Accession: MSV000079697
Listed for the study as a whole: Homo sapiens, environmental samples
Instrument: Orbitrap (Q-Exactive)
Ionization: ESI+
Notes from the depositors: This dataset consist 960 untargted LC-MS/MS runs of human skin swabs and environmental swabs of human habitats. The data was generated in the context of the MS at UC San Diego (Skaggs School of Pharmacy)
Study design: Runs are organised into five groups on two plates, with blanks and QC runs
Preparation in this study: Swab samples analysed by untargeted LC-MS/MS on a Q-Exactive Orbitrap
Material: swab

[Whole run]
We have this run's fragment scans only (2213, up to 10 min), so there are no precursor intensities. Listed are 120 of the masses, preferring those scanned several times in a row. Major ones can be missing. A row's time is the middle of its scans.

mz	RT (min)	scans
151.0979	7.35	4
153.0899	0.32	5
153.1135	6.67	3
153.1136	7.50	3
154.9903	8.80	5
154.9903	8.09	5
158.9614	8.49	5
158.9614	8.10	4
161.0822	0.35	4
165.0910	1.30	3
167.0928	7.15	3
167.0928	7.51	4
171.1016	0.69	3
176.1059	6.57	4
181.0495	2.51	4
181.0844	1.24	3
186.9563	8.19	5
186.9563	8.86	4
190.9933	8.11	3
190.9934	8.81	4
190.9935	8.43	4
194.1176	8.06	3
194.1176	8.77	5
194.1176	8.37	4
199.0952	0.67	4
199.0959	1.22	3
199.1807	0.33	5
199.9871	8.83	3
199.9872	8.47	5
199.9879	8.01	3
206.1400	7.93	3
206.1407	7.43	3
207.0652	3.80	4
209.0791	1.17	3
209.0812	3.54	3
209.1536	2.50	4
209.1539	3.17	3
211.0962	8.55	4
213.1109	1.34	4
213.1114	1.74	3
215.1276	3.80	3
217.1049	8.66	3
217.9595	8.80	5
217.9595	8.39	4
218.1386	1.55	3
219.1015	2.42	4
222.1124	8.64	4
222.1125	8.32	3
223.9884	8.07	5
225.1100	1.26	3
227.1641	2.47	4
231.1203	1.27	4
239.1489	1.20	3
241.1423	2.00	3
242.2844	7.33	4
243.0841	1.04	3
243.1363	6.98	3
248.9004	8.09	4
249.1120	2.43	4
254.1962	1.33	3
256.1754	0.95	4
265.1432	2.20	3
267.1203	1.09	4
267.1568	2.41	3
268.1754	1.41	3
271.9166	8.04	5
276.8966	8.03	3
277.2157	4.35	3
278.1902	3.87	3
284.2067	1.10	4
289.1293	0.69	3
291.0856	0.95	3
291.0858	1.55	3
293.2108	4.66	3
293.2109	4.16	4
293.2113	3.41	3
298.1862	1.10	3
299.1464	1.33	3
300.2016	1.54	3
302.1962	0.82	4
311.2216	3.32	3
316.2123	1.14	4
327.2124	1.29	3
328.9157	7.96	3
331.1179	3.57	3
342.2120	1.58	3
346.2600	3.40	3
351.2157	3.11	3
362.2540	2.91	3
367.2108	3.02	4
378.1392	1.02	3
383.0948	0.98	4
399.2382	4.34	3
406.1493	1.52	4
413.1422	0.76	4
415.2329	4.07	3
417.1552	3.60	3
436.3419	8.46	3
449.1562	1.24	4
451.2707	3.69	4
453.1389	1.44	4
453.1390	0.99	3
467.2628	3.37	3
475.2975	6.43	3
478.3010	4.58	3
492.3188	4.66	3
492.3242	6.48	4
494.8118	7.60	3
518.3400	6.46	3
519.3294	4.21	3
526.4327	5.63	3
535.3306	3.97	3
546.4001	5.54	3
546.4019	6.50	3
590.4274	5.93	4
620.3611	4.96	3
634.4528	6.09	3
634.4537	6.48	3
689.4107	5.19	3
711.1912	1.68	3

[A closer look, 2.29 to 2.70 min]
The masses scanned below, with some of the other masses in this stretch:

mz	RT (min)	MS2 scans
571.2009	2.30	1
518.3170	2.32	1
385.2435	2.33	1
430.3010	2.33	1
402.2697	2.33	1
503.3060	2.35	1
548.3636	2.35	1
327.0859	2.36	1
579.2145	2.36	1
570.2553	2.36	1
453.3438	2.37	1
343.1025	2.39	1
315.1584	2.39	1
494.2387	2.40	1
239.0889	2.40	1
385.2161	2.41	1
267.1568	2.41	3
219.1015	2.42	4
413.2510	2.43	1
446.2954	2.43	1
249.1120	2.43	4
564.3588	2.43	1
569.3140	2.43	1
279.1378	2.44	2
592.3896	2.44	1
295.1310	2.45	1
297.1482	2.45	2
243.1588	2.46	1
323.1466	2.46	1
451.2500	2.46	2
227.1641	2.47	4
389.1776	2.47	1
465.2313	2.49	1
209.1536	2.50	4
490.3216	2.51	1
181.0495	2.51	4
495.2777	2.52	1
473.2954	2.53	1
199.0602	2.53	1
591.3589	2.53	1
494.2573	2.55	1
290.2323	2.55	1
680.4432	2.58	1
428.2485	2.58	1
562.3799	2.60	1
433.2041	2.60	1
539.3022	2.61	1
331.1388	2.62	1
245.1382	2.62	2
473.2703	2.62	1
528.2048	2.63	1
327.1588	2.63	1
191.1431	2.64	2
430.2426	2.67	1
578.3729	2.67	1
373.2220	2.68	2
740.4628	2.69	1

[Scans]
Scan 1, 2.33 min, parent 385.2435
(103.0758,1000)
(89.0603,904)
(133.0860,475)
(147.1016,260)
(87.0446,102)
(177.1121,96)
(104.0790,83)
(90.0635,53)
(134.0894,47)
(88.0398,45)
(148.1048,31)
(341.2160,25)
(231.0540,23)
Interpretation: The ion is C17H37O9+.
Peak formulas, by exact mass: 87.0446 = C4H7O2+; 89.0603 = C4H9O2+; 103.0758 = C5H11O2+; 147.1016 = C7H15O3+; 177.1121 = C8H17O4+

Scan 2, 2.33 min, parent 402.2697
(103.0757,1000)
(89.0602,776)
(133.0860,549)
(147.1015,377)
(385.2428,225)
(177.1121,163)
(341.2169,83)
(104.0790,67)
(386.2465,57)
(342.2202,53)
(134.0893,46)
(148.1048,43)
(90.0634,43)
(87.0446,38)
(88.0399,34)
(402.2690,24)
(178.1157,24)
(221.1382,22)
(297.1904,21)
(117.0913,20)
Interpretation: Likely COCCOCCOCCOCCOCCOCCOCCOCCO (C17H36O9, [M+NH4]+).
Peak formulas, by exact mass: 89.0602 = C4H9O2+; 103.0757 = C5H11O2+ (*CCOCCOC); 147.1015 = C7H15O3+ (*CCOCCOCCOC); 177.1121 = C8H17O4+; 341.2169 = C15H33O8+; 385.2428 = C17H37O9+; 402.2690 = C17H40NO9+ (precursor)
Possible structures for C17H36O9 [M+NH4]+ (probability): COCCOCCOCCOCCOCCOCCOCCOCCO: 0.77; something else: 0.23

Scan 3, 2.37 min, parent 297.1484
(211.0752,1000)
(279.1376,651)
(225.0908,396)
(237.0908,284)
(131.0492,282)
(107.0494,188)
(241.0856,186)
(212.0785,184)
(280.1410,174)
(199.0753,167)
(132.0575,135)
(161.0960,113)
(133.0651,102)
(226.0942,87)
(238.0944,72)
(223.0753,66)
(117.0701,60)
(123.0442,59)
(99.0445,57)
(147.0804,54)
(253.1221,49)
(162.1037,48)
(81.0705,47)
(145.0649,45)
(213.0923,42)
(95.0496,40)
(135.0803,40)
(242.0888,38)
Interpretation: The ion is C19H21O3+.
Peak formulas, by exact mass: 81.0705 = C6H9+; 95.0496 = C6H7O+; 99.0445 = C5H7O2+; 107.0494 = C7H7O+; 117.0701 = C9H9+; 123.0442 = C7H7O2+; 131.0492 = C9H7O+; 132.0575 = C9H8O+•; 133.0651 = C9H9O+; 145.0649 = C10H9O+; 147.0804 = C10H11O+; 161.0960 = C11H13O+; 199.0753 = C13H11O2+; 211.0752 = C14H11O2+; 213.0923 = C14H13O2+; 223.0753 = C15H11O2+; 225.0908 = C15H13O2+; 237.0908 = C16H13O2+; 241.0856 = C15H13O3+; 253.1221 = C17H17O2+; 279.1376 = C19H19O2+

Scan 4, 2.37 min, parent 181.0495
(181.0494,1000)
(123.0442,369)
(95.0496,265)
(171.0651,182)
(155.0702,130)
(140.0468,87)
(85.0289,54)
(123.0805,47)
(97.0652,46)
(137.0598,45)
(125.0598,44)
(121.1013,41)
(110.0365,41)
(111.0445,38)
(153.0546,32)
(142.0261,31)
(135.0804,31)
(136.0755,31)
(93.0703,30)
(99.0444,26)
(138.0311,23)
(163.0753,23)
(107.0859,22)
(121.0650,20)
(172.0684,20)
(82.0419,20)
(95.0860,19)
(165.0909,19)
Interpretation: The ion is C9H9O4+. Possibly formed in the source.
Peak formulas, by exact mass: 85.0289 = C4H5O2+; 93.0703 = C7H9+; 95.0496 = C6H7O+; 97.0652 = C6H9O+; 99.0444 = C5H7O2+; 110.0365 = C6H6O2+•; 111.0445 = C6H7O2+; 123.0442 = C7H7O2+; 125.0598 = C7H9O2+; 137.0598 = C8H9O2+; 140.0468 = C7H8O3+•; 153.0546 = C8H9O3+; 181.0494 = C9H9O4+ (precursor)

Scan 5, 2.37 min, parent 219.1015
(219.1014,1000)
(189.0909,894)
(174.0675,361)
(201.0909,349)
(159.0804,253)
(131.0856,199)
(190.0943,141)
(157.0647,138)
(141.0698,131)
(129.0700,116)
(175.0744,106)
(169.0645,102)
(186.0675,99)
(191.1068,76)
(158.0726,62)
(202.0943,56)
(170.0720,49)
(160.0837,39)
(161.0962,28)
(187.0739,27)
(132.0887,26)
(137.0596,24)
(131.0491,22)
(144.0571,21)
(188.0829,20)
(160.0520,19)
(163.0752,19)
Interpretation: The ion is C13H15O3+. Possibly formed in the source.
Peak formulas, by exact mass: 129.0700 = C10H9+; 131.0856 = C10H11+; 141.0698 = C11H9+; 157.0647 = C11H9O+; 159.0804 = C11H11O+; 169.0645 = C12H9O+; 174.0675 = C11H10O2+•; 186.0675 = C12H10O2+•; 189.0909 = C12H13O2+; 191.1068 = C12H15O2+; 201.0909 = C13H13O2+; 219.1014 = C13H15O3+ (precursor)

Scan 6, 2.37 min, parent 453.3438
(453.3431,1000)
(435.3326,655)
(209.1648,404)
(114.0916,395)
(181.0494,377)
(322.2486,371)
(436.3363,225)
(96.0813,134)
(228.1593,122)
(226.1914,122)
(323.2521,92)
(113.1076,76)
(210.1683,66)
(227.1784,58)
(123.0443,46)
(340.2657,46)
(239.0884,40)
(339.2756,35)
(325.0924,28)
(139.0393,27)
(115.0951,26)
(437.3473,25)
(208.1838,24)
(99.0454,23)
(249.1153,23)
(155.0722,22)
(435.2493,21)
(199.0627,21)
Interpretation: Ion formula probably C24H45N4O4+.
Peak formulas, by exact mass: 96.0813 = C6H10N+; 113.1076 = C6H13N2+; 114.0916 = C6H12NO+; 123.0443 = C7H7O2+; 139.0393 = C7H7O3+; 181.0494 = C9H9O4+; 209.1648 = C12H21N2O+; 226.1914 = C12H24N3O+; 228.1593 = C12H22NO3+; 322.2486 = C18H32N3O2+; 339.2756 = C18H35N4O2+; 340.2657 = C23H34NO+; 435.3326 = C24H43N4O3+; 453.3431 = C24H45N4O4+ (precursor)

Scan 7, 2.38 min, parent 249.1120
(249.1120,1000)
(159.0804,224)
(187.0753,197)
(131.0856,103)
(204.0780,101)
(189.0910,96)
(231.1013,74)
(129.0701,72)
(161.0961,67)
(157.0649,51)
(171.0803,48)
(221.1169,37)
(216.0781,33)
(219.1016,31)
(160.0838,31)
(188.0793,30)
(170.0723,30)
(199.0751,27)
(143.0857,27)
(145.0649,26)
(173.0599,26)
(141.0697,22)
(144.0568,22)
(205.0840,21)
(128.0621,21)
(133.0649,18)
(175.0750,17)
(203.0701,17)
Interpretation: The ion is C14H17O4+. Possibly formed in the source.
Peak formulas, by exact mass: 129.0701 = C10H9+; 131.0856 = C10H11+; 133.0649 = C9H9O+; 141.0697 = C11H9+; 143.0857 = C11H11+; 145.0649 = C10H9O+; 157.0649 = C11H9O+; 159.0804 = C11H11O+; 161.0961 = C11H13O+; 170.0723 = C12H10O+•; 171.0803 = C12H11O+; 173.0599 = C11H9O2+; 175.0750 = C11H11O2+; 187.0753 = C12H11O2+; 189.0910 = C12H13O2+; 199.0751 = C13H11O2+; 203.0701 = C12H11O3+; 204.0780 = C12H12O3+•; 216.0781 = C13H12O3+•; 219.1016 = C13H15O3+; 221.1169 = C13H17O3+; 231.1013 = C14H15O3+; 249.1120 = C14H17O4+ (precursor)

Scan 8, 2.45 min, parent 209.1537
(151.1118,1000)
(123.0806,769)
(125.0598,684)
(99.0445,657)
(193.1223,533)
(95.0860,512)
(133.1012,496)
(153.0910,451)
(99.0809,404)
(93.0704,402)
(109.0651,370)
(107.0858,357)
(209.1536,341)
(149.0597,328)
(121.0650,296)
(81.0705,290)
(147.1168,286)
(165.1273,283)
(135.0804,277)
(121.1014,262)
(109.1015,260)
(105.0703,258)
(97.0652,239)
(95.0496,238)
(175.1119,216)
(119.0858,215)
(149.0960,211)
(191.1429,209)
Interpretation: The ion is C13H21O2+.
Peak formulas, by exact mass: 81.0705 = C6H9+; 93.0704 = C7H9+; 95.0496 = C6H7O+; 95.0860 = C7H11+; 97.0652 = C6H9O+; 99.0445 = C5H7O2+; 99.0809 = C6H11O+; 105.0703 = C8H9+; 107.0858 = C8H11+; 109.0651 = C7H9O+; 109.1015 = C8H13+; 119.0858 = C9H11+; 121.0650 = C8H9O+; 121.1014 = C9H13+; 125.0598 = C7H9O2+; 147.1168 = C11H15+; 149.0960 = C10H13O+; 151.1118 = C10H15O+; 153.0910 = C9H13O2+; 165.1273 = C11H17O+; 175.1119 = C12H15O+; 191.1429 = C13H19O+; 193.1223 = C12H17O2+; 209.1536 = C13H21O2+ (precursor)

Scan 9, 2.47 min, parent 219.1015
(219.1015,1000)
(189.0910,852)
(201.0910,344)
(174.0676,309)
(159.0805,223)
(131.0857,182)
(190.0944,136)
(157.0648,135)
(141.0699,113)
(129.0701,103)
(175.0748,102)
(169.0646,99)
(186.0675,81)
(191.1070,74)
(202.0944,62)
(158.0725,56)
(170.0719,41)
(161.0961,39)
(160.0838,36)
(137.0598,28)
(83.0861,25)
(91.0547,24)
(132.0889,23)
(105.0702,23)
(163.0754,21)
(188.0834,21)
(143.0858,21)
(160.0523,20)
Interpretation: The ion is C13H15O3+.
Peak formulas, by exact mass: 129.0701 = C10H9+; 131.0857 = C10H11+; 141.0699 = C11H9+; 157.0648 = C11H9O+; 159.0805 = C11H11O+; 161.0961 = C11H13O+; 169.0646 = C12H9O+; 174.0676 = C11H10O2+•; 175.0748 = C11H11O2+; 189.0910 = C12H13O2+; 191.1070 = C12H15O2+; 201.0910 = C13H13O2+; 219.1015 = C13H15O3+ (precursor)

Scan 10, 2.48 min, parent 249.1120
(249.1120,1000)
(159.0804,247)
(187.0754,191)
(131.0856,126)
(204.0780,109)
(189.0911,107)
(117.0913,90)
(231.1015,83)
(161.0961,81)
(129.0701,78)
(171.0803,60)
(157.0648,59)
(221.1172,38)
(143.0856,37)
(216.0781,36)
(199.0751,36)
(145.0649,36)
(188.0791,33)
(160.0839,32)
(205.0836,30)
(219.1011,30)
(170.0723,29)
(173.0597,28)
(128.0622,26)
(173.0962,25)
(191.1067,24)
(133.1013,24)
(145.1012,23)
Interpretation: The ion is C14H17O4+.
Peak formulas, by exact mass: 117.0913 = C6H13O2+; 128.0622 = C10H8+•; 129.0701 = C10H9+; 131.0856 = C10H11+; 143.0856 = C11H11+; 145.0649 = C10H9O+; 145.1012 = C11H13+; 157.0648 = C11H9O+; 159.0804 = C11H11O+; 161.0961 = C11H13O+; 170.0723 = C12H10O+•; 171.0803 = C12H11O+; 173.0597 = C11H9O2+; 173.0962 = C12H13O+; 187.0754 = C12H11O2+; 189.0911 = C12H13O2+; 191.1067 = C12H15O2+; 199.0751 = C13H11O2+; 204.0780 = C12H12O3+•; 216.0781 = C13H12O3+•; 219.1011 = C13H15O3+; 221.1172 = C13H17O3+; 231.1015 = C14H15O3+; 249.1120 = C14H17O4+ (precursor)

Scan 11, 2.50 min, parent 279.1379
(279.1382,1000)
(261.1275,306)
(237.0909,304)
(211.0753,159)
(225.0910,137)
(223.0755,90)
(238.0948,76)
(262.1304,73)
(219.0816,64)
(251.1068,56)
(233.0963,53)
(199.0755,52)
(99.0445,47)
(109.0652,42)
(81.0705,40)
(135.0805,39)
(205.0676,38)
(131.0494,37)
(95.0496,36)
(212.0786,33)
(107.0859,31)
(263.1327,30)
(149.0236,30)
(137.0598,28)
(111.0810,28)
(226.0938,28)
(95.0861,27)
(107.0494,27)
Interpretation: The ion is C19H19O2+.
Peak formulas, by exact mass: 81.0705 = C6H9+; 95.0496 = C6H7O+; 95.0861 = C7H11+; 99.0445 = C5H7O2+; 107.0494 = C7H7O+; 107.0859 = C8H11+; 109.0652 = C7H9O+; 111.0810 = C7H11O+; 131.0494 = C9H7O+; 137.0598 = C8H9O2+; 199.0755 = C13H11O2+; 211.0753 = C14H11O2+; 219.0816 = C16H11O+; 223.0755 = C15H11O2+; 225.0910 = C15H13O2+; 233.0963 = C17H13O+; 237.0909 = C16H13O2+; 251.1068 = C17H15O2+; 261.1275 = C19H17O+; 279.1382 = C19H19O2+ (precursor)

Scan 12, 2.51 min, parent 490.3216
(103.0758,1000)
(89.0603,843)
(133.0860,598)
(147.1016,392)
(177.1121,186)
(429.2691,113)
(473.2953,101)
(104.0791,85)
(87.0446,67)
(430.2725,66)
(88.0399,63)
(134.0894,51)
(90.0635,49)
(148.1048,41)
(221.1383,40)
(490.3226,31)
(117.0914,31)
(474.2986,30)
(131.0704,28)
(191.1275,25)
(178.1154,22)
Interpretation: The ion is C21H48NO11+.
Peak formulas, by exact mass: 87.0446 = C4H7O2+; 89.0603 = C4H9O2+; 103.0758 = C5H11O2+; 147.1016 = C7H15O3+; 177.1121 = C8H17O4+; 221.1383 = C10H21O5+; 429.2691 = C19H41O10+; 473.2953 = C21H45O11+; 490.3226 = C21H48NO11+ (precursor)

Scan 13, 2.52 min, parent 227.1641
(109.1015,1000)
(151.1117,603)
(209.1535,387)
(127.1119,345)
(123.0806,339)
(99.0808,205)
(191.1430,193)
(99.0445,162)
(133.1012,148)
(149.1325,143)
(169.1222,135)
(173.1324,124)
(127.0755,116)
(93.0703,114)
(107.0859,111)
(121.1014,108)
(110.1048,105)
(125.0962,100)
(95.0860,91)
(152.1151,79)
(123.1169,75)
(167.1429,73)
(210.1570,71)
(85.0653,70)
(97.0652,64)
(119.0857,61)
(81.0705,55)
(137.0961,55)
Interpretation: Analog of 7-methylidene-10-oxo-4-propan-2-ylundec-5-enoic acid (C=C(C=CC(CCC(=O)O)C(C)C)CCC(C)=O); mass difference -26.0157, -C2H2. That gives C13H22O3 ([M+H]+). Treat the relationship as a lead only.
Peak formulas, by exact mass: 81.0705 = C6H9+; 85.0653 = C5H9O+; 93.0703 = C7H9+; 95.0860 = C7H11+; 97.0652 = C6H9O+; 99.0445 = C5H7O2+; 107.0859 = C8H11+; 109.1015 = C8H13+; 119.0857 = C9H11+; 121.1014 = C9H13+; 123.1169 = C9H15+; 127.0755 = C7H11O2+; 127.1119 = C8H15O+; 137.0961 = C9H13O+; 149.1325 = C11H17+; 151.1117 = C10H15O+; 167.1429 = C11H19O+; 169.1222 = C10H17O2+; 173.1324 = C13H17+; 191.1430 = C13H19O+; 209.1535 = C13H21O2+

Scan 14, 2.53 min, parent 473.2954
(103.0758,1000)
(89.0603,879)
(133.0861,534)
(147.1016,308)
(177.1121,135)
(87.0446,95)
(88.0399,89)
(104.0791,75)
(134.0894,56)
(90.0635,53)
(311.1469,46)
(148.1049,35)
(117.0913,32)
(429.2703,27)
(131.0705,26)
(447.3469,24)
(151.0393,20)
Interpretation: The ion is C21H45O11+. Class: Organooxygen compounds.
Peak formulas, by exact mass: 87.0446 = C4H7O2+; 89.0603 = C4H9O2+; 103.0758 = C5H11O2+; 147.1016 = C7H15O3+; 177.1121 = C8H17O4+

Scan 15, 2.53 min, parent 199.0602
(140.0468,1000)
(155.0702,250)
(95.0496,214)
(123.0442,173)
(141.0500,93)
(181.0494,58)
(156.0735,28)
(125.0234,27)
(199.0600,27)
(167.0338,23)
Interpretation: Putatively Syringic acid (C9H10O5, [M+H]+): COc1cc(C(=O)O)cc(OC)c1O.
Peak formulas, by exact mass: 95.0496 = C6H7O+; 123.0442 = C7H7O2+; 125.0234 = C6H5O3+; 140.0468 = C7H8O3+•; 155.0702 = C8H11O3+; 167.0338 = C8H7O4+; 181.0494 = C9H9O4+; 199.0600 = C9H11O5+ (precursor)

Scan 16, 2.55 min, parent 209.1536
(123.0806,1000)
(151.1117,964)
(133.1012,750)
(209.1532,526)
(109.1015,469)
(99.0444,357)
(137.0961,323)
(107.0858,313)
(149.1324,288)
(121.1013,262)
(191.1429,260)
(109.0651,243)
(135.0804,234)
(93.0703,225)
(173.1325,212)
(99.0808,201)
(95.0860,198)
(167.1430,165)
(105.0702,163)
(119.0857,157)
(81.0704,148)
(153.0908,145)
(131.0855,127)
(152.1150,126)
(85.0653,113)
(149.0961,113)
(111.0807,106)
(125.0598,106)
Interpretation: Comes out with scan 13, and the two masses fit one molecule, C13H22O3, as [M+H]+ there and [M+H-H2O]+ here. The ion is then C13H21O2+.
Peak formulas, by exact mass: 81.0704 = C6H9+; 85.0653 = C5H9O+; 93.0703 = C7H9+; 95.0860 = C7H11+; 99.0444 = C5H7O2+; 99.0808 = C6H11O+; 105.0702 = C8H9+; 107.0858 = C8H11+; 109.0651 = C7H9O+; 109.1015 = C8H13+; 111.0807 = C7H11O+; 119.0857 = C9H11+; 121.1013 = C9H13+; 125.0598 = C7H9O2+; 131.0855 = C10H11+; 137.0961 = C9H13O+; 149.0961 = C10H13O+; 149.1324 = C11H17+; 151.1117 = C10H15O+; 153.0908 = C9H13O2+; 167.1430 = C11H19O+; 173.1325 = C13H17+; 191.1429 = C13H19O+; 209.1532 = C13H21O2+ (precursor)

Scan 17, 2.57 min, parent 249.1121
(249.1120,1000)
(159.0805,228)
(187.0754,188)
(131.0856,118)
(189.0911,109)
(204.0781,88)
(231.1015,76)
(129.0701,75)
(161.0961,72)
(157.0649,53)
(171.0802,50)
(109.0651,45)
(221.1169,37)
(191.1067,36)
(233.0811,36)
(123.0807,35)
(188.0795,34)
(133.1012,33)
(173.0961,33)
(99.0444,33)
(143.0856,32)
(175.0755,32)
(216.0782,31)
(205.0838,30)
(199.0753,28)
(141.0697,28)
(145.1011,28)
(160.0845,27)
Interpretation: The ion is C14H17O4+.
Peak formulas, by exact mass: 99.0444 = C5H7O2+; 109.0651 = C7H9O+; 129.0701 = C10H9+; 131.0856 = C10H11+; 141.0697 = C11H9+; 143.0856 = C11H11+; 145.1011 = C11H13+; 157.0649 = C11H9O+; 159.0805 = C11H11O+; 161.0961 = C11H13O+; 171.0802 = C12H11O+; 173.0961 = C12H13O+; 175.0755 = C11H11O2+; 187.0754 = C12H11O2+; 189.0911 = C12H13O2+; 191.1067 = C12H15O2+; 199.0753 = C13H11O2+; 204.0781 = C12H12O3+•; 216.0782 = C13H12O3+•; 221.1169 = C13H17O3+; 231.1015 = C14H15O3+; 233.0811 = C13H13O4+; 249.1120 = C14H17O4+ (precursor)

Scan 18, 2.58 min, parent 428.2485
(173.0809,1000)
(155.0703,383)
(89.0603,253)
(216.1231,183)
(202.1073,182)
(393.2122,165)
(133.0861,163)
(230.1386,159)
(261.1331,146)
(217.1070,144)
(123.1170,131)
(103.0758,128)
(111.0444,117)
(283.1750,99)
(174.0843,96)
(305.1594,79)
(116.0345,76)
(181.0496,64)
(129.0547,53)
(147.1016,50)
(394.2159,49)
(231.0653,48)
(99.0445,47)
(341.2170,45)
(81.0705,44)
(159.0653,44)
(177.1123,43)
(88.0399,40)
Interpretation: C18H38NO10+; most likely C18H34O10 as [M+NH4]+. No structure assigned.
Peak formulas, by exact mass: 81.0705 = C6H9+; 89.0603 = C4H9O2+; 99.0445 = C5H7O2+; 103.0758 = C5H11O2+; 111.0444 = C6H7O2+; 123.1170 = C9H15+; 129.0547 = C6H9O3+; 147.1016 = C7H15O3+; 155.0703 = C8H11O3+; 159.0653 = C7H11O4+; 173.0809 = C8H13O4+; 177.1123 = C8H17O4+; 181.0496 = C9H9O4+; 202.1073 = C9H16NO4+; 216.1231 = C10H18NO4+; 217.1070 = C10H17O5+; 230.1386 = C11H20NO4+; 231.0653 = C13H11O4+; 283.1750 = C12H27O7+; 341.2170 = C15H33O8+; 393.2122 = C18H33O9+
Possible structures for C18H34O10 [M+NH4]+ (probability): O=C(O)CCCCC(=O)OCCOCCOCCOCCOCCOCCO: 0.47; bis[2-[2-(2-hydroxyethoxy)ethoxy]ethyl] hexanedioate, O=C(CCCCC(=O)OCCOCCOCCO)OCCOCCOCCO: 0.03; something else: 0.50

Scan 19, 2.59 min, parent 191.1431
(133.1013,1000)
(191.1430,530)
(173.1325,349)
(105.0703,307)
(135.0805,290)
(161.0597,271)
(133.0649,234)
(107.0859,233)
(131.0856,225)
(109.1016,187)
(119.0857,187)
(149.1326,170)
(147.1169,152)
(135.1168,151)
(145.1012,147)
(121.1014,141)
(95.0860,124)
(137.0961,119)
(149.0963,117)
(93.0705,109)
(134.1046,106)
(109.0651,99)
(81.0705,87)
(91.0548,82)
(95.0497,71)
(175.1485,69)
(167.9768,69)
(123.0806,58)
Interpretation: The ion is C13H19O+.
Peak formulas, by exact mass: 81.0705 = C6H9+; 91.0548 = C7H7+; 93.0705 = C7H9+; 95.0497 = C6H7O+; 95.0860 = C7H11+; 105.0703 = C8H9+; 107.0859 = C8H11+; 109.0651 = C7H9O+; 109.1016 = C8H13+; 119.0857 = C9H11+; 121.1014 = C9H13+; 131.0856 = C10H11+; 133.0649 = C9H9O+; 135.1168 = C10H15+; 137.0961 = C9H13O+; 145.1012 = C11H13+; 147.1169 = C11H15+; 149.0963 = C10H13O+; 149.1326 = C11H17+; 173.1325 = C13H17+; 191.1430 = C13H19O+ (precursor)

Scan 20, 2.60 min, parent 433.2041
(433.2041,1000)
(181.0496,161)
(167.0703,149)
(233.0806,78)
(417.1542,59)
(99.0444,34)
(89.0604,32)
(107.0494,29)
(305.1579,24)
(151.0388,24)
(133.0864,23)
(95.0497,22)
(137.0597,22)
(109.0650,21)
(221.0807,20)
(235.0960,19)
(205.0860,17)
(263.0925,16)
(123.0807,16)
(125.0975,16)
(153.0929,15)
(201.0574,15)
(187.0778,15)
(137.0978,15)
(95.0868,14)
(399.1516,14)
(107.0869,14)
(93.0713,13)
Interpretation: Comes out with scan 18, and the two masses fit one molecule, C18H34O10, as [M+NH4]+ there and [M+Na]+ here. The ion is then C18H34NaO10+.
Peak formulas, by exact mass: 89.0604 = C4H9O2+; 95.0497 = C6H7O+; 99.0444 = C5H7O2+; 107.0494 = C7H7O+; 109.0650 = C7H9O+; 137.0597 = C8H9O2+; 151.0388 = C8H7O3+; 167.0703 = C9H11O3+; 181.0496 = C9H9O4+; 205.0860 = C12H13O3+; 221.0807 = C12H13O4+; 233.0806 = C13H13O4+; 235.0960 = C13H15O4+; 305.1579 = C12H26NaO7+; 433.2041 = C18H34NaO10+ (precursor)

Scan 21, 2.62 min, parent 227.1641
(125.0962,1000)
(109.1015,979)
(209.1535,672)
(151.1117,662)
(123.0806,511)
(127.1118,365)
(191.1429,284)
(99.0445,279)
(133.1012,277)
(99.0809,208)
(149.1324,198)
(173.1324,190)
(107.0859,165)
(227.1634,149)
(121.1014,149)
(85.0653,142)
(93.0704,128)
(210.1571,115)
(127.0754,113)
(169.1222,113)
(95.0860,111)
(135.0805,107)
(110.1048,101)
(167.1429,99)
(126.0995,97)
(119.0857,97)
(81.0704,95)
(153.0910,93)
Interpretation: The ion is C13H23O3+.
Peak formulas, by exact mass: 81.0704 = C6H9+; 85.0653 = C5H9O+; 93.0704 = C7H9+; 95.0860 = C7H11+; 99.0445 = C5H7O2+; 99.0809 = C6H11O+; 107.0859 = C8H11+; 109.1015 = C8H13+; 119.0857 = C9H11+; 121.1014 = C9H13+; 127.0754 = C7H11O2+; 127.1118 = C8H15O+; 149.1324 = C11H17+; 151.1117 = C10H15O+; 153.0910 = C9H13O2+; 167.1429 = C11H19O+; 169.1222 = C10H17O2+; 173.1324 = C13H17+; 191.1429 = C13H19O+; 209.1535 = C13H21O2+; 227.1634 = C13H23O3+ (precursor)

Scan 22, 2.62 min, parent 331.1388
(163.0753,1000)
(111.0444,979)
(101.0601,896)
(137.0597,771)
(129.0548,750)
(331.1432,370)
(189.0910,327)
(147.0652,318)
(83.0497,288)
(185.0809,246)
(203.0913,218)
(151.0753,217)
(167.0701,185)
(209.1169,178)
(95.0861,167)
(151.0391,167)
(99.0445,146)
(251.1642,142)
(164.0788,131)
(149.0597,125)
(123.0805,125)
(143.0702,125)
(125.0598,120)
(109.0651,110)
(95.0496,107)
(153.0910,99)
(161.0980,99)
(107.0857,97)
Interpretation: C15H23O8+; most likely C15H22O8 as [M+H]+. No structure assigned.
Peak formulas, by exact mass: 83.0497 = C5H7O+; 95.0496 = C6H7O+; 95.0861 = C7H11+; 99.0445 = C5H7O2+; 101.0601 = C5H9O2+; 107.0857 = C8H11+; 109.0651 = C7H9O+; 111.0444 = C6H7O2+; 125.0598 = C7H9O2+; 129.0548 = C6H9O3+; 137.0597 = C8H9O2+; 143.0702 = C7H11O3+; 147.0652 = C6H11O4+; 149.0597 = C9H9O2+; 151.0391 = C8H7O3+; 151.0753 = C9H11O2+; 153.0910 = C9H13O2+; 163.0753 = C10H11O2+; 167.0701 = C9H11O3+; 185.0809 = C9H13O4+; 189.0910 = C12H13O2+; 203.0913 = C9H15O5+; 209.1169 = C12H17O3+; 331.1432 = C15H23O8+ (precursor)

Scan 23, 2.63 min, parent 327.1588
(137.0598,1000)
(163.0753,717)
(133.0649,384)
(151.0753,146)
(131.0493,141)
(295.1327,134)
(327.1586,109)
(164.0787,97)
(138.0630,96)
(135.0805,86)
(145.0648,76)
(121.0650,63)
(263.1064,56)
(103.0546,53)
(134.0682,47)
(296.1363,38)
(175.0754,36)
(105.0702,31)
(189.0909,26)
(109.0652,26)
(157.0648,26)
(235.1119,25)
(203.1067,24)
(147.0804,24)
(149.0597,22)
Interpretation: The ion is C20H23O4+.
Peak formulas, by exact mass: 103.0546 = C8H7+; 121.0650 = C8H9O+; 131.0493 = C9H7O+; 133.0649 = C9H9O+; 137.0598 = C8H9O2+; 145.0648 = C10H9O+; 151.0753 = C9H11O2+; 163.0753 = C10H11O2+; 263.1064 = C18H15O2+; 295.1327 = C19H19O3+; 327.1586 = C20H23O4+ (precursor)

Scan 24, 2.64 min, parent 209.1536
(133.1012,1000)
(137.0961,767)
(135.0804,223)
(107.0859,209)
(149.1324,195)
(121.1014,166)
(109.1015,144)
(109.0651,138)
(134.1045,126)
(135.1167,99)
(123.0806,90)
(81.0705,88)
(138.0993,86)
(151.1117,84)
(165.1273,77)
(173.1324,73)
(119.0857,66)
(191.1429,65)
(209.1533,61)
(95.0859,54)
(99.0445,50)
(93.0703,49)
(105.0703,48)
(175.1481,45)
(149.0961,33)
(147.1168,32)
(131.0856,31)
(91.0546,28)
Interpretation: Elutes with scan 13, and together they fit one molecule, C13H22O3, as [M+H]+ there and [M+H-H2O]+ here. That would make the ion C13H21O2+.
Peak formulas, by exact mass: 81.0705 = C6H9+; 93.0703 = C7H9+; 95.0859 = C7H11+; 99.0445 = C5H7O2+; 105.0703 = C8H9+; 107.0859 = C8H11+; 109.0651 = C7H9O+; 109.1015 = C8H13+; 119.0857 = C9H11+; 121.1014 = C9H13+; 135.1167 = C10H15+; 137.0961 = C9H13O+; 149.1324 = C11H17+; 151.1117 = C10H15O+; 165.1273 = C11H17O+; 173.1324 = C13H17+; 191.1429 = C13H19O+; 209.1533 = C13H21O2+ (precursor)

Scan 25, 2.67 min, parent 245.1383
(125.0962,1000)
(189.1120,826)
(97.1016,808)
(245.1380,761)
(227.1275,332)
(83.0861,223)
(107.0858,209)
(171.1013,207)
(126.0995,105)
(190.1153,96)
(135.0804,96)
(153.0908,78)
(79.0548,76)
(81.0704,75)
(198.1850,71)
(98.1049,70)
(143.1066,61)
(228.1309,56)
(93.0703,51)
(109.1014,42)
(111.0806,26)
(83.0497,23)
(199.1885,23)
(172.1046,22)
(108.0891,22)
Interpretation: The ion is C12H21O5+.
Peak formulas, by exact mass: 79.0548 = C6H7+; 81.0704 = C6H9+; 83.0861 = C6H11+; 93.0703 = C7H9+; 97.1016 = C7H13+; 107.0858 = C8H11+; 109.1014 = C8H13+; 143.1066 = C8H15O2+; 153.0908 = C9H13O2+; 171.1013 = C9H15O3+; 189.1120 = C9H17O4+; 227.1275 = C12H19O4+; 245.1380 = C12H21O5+ (precursor)

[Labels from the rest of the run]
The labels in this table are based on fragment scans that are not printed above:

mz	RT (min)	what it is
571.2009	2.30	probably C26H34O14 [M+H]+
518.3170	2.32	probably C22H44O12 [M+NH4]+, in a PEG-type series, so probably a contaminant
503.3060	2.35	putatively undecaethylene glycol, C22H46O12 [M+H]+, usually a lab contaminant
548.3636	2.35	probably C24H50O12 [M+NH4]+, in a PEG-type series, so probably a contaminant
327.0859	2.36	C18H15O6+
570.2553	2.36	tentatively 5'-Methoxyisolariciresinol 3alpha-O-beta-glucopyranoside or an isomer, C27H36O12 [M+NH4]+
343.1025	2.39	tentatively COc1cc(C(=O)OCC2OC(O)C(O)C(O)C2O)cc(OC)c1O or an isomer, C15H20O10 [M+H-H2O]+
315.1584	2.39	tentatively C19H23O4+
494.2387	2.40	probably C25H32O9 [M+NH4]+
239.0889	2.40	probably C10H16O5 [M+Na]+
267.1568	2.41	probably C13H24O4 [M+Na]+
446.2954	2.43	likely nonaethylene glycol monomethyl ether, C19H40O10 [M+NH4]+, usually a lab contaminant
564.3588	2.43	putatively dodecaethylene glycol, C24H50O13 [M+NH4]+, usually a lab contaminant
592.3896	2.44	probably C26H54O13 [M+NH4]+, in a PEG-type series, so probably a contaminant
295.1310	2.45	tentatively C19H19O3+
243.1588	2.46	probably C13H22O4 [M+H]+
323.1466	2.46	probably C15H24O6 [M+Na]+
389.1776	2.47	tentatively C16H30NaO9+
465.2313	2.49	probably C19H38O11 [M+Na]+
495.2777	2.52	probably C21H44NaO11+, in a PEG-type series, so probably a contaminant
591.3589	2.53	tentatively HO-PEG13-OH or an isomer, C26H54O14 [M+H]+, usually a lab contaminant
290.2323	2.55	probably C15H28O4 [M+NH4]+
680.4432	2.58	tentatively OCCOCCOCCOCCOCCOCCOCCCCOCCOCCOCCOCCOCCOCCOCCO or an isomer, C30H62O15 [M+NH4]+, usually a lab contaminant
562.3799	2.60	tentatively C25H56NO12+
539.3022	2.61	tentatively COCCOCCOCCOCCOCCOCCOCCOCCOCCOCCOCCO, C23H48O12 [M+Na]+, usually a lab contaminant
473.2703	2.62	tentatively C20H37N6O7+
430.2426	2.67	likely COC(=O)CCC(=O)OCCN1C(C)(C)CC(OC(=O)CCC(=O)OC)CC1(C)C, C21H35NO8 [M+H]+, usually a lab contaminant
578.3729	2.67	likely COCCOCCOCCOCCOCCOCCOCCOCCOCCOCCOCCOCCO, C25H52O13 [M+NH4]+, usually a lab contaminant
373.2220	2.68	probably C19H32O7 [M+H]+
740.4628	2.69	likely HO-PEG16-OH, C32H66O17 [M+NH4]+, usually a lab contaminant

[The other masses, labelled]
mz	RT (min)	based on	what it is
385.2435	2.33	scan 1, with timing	probably [M+H]+ of the molecule that gives 402.2697 (likely COCCOCCOCCOCCOCCOCCOCCOCCO), usually a lab contaminant
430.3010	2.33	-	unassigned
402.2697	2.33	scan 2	likely COCCOCCOCCOCCOCCOCCOCCOCCO, C17H36O9 [M+NH4]+, usually a lab contaminant
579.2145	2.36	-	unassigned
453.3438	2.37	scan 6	tentatively C24H45N4O4+
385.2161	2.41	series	probably an ethoxylated polymer, one of a series with steps of C2H4O
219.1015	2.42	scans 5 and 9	C13H15O3+
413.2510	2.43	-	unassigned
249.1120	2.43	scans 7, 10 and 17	C14H17O4+
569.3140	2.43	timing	probably [M+Na]+ of the molecule that gives 564.3588 (putatively dodecaethylene glycol), usually a lab contaminant
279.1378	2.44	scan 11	C19H19O2+
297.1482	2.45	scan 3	C19H21O3+
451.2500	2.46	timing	probably [M+Na]+ of the molecule that gives 446.2954 (likely nonaethylene glycol monomethyl ether), usually a lab contaminant
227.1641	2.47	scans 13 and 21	probably C13H22O3 [M+H]+
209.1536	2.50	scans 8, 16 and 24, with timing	probably [M+H-H2O]+ of the molecule that gives 227.1641 (C13H22O3)
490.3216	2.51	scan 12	C21H48NO11+, in a PEG-type series, so probably a contaminant
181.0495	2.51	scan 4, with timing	probably [M+H-H2O]+ of the molecule that gives 199.0602 (putatively Syringic acid)
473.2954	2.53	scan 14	C21H45O11+, in a PEG-type series, so probably a contaminant
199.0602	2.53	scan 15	putatively Syringic acid, C9H10O5 [M+H]+
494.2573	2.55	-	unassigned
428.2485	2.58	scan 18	probably C18H34O10 [M+NH4]+
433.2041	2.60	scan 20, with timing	probably [M+Na]+ of the molecule that gives 428.2485 (C18H34O10)
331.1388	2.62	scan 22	probably C15H22O8 [M+H]+
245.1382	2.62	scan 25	C12H21O5+
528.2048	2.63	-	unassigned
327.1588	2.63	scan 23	C20H23O4+
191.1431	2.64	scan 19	C13H19O+

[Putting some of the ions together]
- At 2.33 min, 2 masses probably come from one molecule, likely COCCOCCOCCOCCOCCOCCOCCOCCO (C17H36O9), usually a lab contaminant: 402.2697 [M+NH4]+ and 385.2435 [M+H]+.
- At 2.43 min, 2 masses probably come from one molecule, likely nonaethylene glycol monomethyl ether (C19H40O10), usually a lab contaminant: 446.2954 [M+NH4]+ and 451.2500 [M+Na]+.
- At 2.43 min, 2 masses probably come from one molecule, putatively dodecaethylene glycol (C24H50O13), usually a lab contaminant: 564.3588 [M+NH4]+ and 569.3140 [M+Na]+.
- At 2.47 min, 2 masses probably come from one molecule, C13H22O3: 227.1641 [M+H]+ and 209.1536 [M+H-H2O]+.
- At 2.53 min, 2 masses probably come from one molecule, putatively Syringic acid (C9H10O5): 199.0602 [M+H]+ and 181.0495 [M+H-H2O]+.
- At 2.58 min, 2 masses probably come from one molecule, C18H34O10: 428.2485 [M+NH4]+ and 433.2041 [M+Na]+.